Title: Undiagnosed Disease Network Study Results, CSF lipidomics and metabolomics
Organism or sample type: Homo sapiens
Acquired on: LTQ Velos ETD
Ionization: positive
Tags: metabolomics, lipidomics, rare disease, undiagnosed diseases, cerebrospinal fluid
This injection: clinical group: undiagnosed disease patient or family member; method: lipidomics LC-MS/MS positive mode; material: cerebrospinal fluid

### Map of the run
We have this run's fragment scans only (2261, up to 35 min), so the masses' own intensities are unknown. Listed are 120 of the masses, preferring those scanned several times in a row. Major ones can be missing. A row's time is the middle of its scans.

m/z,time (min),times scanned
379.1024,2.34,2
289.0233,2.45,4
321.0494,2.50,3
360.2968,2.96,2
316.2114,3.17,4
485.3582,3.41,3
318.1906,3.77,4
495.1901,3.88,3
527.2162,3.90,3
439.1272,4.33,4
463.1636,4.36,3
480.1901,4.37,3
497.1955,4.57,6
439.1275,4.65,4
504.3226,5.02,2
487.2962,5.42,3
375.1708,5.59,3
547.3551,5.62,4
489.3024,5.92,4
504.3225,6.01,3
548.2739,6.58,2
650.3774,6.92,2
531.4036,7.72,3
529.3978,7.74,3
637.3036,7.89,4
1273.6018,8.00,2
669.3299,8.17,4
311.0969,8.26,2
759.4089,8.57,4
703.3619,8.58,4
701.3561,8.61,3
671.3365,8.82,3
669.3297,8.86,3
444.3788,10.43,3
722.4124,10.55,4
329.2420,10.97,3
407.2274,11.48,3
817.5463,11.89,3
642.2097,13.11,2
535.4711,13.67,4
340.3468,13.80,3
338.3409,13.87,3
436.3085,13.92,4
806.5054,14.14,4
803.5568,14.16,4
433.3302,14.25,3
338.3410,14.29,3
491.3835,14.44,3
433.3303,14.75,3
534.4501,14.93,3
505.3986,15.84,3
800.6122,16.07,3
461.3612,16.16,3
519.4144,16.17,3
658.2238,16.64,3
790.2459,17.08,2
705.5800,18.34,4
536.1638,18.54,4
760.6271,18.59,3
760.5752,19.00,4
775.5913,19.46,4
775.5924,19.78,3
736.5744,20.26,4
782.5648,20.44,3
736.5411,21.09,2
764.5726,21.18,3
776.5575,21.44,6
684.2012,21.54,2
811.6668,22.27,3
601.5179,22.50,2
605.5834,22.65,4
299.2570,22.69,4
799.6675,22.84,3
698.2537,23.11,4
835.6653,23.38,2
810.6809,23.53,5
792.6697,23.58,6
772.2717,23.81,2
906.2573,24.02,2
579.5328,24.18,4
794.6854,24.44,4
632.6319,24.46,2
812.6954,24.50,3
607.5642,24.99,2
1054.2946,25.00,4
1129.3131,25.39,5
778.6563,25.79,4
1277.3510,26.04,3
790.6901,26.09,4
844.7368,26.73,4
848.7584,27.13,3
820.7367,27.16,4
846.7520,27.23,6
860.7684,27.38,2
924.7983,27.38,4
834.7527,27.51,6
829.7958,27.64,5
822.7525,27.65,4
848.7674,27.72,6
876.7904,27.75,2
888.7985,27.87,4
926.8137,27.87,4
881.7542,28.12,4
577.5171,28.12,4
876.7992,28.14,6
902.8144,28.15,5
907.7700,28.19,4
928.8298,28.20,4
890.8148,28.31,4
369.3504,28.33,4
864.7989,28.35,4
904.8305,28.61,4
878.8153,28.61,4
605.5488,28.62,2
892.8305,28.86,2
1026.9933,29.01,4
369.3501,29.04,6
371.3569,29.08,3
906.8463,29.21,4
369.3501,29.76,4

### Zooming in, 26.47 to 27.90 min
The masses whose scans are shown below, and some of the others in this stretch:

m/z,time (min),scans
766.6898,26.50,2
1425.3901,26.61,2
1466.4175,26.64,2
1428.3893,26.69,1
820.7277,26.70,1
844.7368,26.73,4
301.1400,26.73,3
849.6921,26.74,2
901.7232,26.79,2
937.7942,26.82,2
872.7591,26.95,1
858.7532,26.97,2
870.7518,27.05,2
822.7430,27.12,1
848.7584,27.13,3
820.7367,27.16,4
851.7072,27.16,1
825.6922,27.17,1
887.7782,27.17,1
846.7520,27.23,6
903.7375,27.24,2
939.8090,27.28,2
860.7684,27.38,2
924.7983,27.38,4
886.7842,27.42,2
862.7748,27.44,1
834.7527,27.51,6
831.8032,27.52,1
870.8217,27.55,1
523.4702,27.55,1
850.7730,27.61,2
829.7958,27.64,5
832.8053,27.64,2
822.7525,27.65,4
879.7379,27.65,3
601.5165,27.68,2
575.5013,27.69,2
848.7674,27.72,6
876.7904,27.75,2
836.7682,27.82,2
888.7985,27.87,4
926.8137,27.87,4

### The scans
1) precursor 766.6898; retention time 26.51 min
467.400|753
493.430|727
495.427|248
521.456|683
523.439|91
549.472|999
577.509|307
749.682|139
Tentative composition C47H92NO6+. A better scan would help confirm this.

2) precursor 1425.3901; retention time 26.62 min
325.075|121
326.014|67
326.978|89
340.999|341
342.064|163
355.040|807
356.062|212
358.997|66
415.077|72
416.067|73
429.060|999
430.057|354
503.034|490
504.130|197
Likely siloxane background ion. A better scan would help confirm this. Estimated probability 0.93.

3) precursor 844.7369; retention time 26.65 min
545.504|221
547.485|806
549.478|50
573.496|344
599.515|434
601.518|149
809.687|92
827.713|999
The ion is C53H98NO6+. A better scan would help confirm this. Estimated probability 0.97.
Peak formulas, by exact mass: 827.713 C53H95O6+ loss of NH3; 601.518 C39H69O4+

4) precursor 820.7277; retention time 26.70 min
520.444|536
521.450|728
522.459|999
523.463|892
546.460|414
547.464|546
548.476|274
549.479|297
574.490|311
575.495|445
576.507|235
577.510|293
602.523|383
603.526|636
Tentative composition C51H96NO6+. The selected precursor is its M+2 isotope peak.

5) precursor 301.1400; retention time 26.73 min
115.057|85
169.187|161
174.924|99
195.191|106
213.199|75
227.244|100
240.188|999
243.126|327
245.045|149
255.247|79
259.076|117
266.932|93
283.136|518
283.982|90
The ion is C16H22NaO4+. Another ion of the same compound would help confirm this.

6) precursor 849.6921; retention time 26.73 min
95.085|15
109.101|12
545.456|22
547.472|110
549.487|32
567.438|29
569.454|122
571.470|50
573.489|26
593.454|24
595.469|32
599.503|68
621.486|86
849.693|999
Tentative composition C53H94NaO6+.
Peak formulas, by exact mass: 849.693 precursor; 621.486 C39H66NaO4+; 599.503 C39H67O4+; 593.454 C37H62NaO4+; 573.489 C37H65O4+; 549.487 C35H65O4+; 547.472 C35H63O4+; 545.456 C35H61O4+; 109.101 C8H13+; 95.085 C7H11+

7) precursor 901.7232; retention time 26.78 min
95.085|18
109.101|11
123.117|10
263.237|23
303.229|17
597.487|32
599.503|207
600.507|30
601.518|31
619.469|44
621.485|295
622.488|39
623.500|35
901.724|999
Tentative composition C57H98NaO6+.
Peak formulas, by exact mass: 901.724 precursor; 597.487 C39H65O4+; 303.229 C18H32NaO2+; 263.237 C18H31O+; 95.085 C7H11+

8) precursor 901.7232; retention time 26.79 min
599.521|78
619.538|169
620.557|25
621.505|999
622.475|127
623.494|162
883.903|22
Tentative composition C57H98NaO6+.

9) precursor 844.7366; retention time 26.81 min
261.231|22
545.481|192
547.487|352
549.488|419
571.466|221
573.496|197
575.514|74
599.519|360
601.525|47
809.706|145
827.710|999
Tentative composition C53H98NO6+.
Peak formulas, by exact mass: 827.710 C53H95O6+ loss of NH3; 549.488 C35H65O4+; 545.481 C35H63NO3+•

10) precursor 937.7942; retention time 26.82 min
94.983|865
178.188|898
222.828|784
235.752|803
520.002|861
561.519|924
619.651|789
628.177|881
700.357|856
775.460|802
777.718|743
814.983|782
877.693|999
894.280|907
Tentative composition C59H105N2O6+. Another ion of the same compound would help confirm this.

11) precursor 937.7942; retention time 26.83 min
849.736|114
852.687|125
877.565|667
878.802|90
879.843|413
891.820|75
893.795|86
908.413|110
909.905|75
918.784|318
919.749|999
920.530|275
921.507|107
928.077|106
Tentative composition C59H105N2O6+. Another ion of the same compound would help confirm this.

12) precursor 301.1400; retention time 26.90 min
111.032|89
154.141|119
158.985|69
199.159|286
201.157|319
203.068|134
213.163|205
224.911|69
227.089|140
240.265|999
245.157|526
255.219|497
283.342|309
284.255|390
The ion is C16H22NaO4+. Another ion of the same compound would help confirm this.

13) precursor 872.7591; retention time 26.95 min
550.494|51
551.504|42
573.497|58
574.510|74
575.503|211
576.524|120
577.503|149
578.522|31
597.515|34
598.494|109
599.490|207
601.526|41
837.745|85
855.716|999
Tentative composition C55H100NO6+. The selected precursor is its M+2 isotope peak.

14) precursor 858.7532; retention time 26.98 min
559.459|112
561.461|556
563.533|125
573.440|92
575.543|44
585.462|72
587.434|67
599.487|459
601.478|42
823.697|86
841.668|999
The ion is C54H100NO6+. A better scan would help confirm this. Much of the strong signal is not assigned to this ion.

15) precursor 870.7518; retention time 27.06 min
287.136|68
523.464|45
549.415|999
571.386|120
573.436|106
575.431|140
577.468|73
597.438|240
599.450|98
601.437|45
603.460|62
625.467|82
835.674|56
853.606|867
Tentative composition C55H100NO6+.
Peak formulas, by exact mass: 603.460 C37H63O6+; 575.431 C35H59O6+; 573.436 C35H59NO5+•; 549.415 C33H57O6+

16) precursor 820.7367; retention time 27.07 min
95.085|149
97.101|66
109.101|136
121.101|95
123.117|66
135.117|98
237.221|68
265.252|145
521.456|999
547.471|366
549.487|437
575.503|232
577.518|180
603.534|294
[M+NH4]+ of TG 48:2, C51H94O6 (rule-based lipid annotation). Sum composition; the individual chains are not resolved.
Peak formulas, by exact mass: 603.534 C39H71O4+; 577.518 C37H69O4+; 575.503 C37H67O4+; 549.487 C35H65O4+; 547.471 C35H63O4+; 521.456 C33H61O4+; 265.252 C18H33O+; 237.221 C16H29O+; 135.117 C10H15+; 123.117 C9H15+; 121.101 C9H13+; 109.101 C8H13+; 97.101 C7H13+; 95.085 C7H11+

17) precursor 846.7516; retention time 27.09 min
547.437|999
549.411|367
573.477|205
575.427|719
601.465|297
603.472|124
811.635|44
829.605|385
Tentative composition C53H100NO6+.

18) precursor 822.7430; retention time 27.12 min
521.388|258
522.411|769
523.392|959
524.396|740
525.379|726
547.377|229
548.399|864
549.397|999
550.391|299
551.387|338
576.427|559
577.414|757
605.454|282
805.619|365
Tentative composition C51H98NO6+. The selected precursor is its M+2 isotope peak.

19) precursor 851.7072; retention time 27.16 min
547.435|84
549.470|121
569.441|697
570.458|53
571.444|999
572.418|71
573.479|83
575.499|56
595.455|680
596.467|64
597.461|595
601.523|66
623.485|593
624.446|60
Tentative composition C53H96NaO6+. Another ion of the same compound would help confirm this. Much of the strong signal is not assigned to this ion.

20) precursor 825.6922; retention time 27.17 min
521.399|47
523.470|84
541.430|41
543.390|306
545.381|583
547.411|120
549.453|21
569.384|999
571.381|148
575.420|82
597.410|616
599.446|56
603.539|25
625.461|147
Elutes with scan 16, and the two masses fit one molecule, C51H94O6, as [M+NH4]+ there and [M+Na]+ here. So this ion is probably C51H94NaO6+.

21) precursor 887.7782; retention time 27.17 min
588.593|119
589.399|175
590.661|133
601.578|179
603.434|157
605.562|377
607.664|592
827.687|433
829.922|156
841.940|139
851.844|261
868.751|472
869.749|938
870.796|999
Tentative composition C55H103N2O6+. Another ion of the same compound would help confirm this.

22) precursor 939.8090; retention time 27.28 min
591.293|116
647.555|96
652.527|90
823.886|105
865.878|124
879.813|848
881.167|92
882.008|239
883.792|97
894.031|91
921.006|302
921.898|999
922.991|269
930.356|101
Tentative composition C59H107N2O6+. Another ion of the same compound would help confirm this.

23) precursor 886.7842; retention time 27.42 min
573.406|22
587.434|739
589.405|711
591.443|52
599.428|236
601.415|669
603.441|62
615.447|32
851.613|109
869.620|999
The ion is C56H104NO6+. A better scan would help confirm this. Much of the strong signal is not assigned to this ion.

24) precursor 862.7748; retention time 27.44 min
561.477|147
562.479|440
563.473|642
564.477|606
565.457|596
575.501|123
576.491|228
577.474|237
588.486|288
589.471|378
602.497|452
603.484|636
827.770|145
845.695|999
The ion is C54H102NO6+. The selected precursor is its M+2 isotope peak.

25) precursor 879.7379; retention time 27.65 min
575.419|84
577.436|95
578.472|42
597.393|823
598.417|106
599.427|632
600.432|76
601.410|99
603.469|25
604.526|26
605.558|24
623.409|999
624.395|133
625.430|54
The ion is C55H100NaO6+. A better scan would help confirm this.

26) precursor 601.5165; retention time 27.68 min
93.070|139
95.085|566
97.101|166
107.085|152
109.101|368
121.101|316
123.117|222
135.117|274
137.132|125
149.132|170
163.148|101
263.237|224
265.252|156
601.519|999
Ion C39H69O4+, likely [M+H-H2O]+ of C39H70O5; structure open. Estimated probability 0.85.
Peak formulas, by exact mass: 601.519 precursor; 265.252 C18H33O+; 263.237 C18H31O+; 163.148 C12H19+; 149.132 C11H17+; 137.132 C10H17+; 135.117 C10H15+; 123.117 C9H15+; 121.101 C9H13+; 109.101 C8H13+; 107.085 C8H11+; 97.101 C7H13+; 95.085 C7H11+; 93.070 C7H9+

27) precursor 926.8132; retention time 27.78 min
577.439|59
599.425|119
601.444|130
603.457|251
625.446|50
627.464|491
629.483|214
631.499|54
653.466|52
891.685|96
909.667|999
Tentative composition C59H108NO6+. Much of the strong signal is not assigned to this ion.

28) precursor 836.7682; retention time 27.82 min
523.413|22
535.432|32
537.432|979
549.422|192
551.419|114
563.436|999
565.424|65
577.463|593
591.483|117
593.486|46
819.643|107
The ion is C52H102NO6+. A better scan would help confirm this. Much of the strong signal is not assigned to this ion.

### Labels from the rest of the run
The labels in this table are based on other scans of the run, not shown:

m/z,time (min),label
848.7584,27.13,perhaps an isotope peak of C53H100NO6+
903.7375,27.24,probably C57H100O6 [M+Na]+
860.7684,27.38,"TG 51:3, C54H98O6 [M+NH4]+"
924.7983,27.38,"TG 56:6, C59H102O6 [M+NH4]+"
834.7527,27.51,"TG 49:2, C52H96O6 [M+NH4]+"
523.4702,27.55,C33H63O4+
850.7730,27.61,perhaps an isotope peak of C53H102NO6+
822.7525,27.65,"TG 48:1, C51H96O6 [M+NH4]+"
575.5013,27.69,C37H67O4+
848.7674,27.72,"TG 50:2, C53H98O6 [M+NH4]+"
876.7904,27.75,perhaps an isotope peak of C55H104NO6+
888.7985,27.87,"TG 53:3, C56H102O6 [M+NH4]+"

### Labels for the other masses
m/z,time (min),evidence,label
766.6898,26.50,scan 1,tentatively C47H92NO6+
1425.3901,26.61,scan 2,probably a siloxane background ion
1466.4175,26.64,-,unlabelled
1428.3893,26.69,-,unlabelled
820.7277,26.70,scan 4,perhaps an isotope peak of C51H96NO6+
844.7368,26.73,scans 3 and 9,probably C53H98NO6+
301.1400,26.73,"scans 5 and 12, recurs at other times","probably C16H22NaO4+ (perhaps background, or a peak's tail)"
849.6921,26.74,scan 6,tentatively C53H94NaO6+
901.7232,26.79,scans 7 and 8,tentatively C57H98NaO6+
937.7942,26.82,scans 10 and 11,tentatively C59H105N2O6+
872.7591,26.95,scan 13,perhaps an isotope peak of C55H100NO6+
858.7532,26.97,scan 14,probably C54H100NO6+ (the spectrum may be mixed)
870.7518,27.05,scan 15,tentatively C55H100NO6+
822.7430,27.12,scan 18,perhaps an isotope peak of C51H98NO6+
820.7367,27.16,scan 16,"TG 48:2, C51H94O6 [M+NH4]+"
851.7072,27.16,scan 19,tentatively C53H96NaO6+ (the spectrum may be mixed)
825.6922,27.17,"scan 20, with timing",probably [M+Na]+ of the molecule that gives 820.7367 (TG 48:2)
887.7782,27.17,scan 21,tentatively C55H103N2O6+
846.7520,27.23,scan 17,tentatively C53H100NO6+
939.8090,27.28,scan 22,tentatively C59H107N2O6+
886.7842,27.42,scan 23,probably C56H104NO6+ (the spectrum may be mixed)
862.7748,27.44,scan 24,perhaps an isotope peak of C54H102NO6+
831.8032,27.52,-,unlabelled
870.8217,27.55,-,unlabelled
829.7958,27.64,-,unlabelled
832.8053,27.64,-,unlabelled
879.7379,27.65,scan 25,probably C55H100NaO6+
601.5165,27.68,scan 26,probably C39H70O5 [M+H-H2O]+
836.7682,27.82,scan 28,probably C52H102NO6+ (the spectrum may be mixed)
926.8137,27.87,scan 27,tentatively C59H108NO6+ (the spectrum may be mixed)

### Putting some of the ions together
- At 27.16 min, 2 masses probably come from one molecule, TG 48:2 (C51H94O6): 820.7367 [M+NH4]+ and 825.6922 [M+Na]+.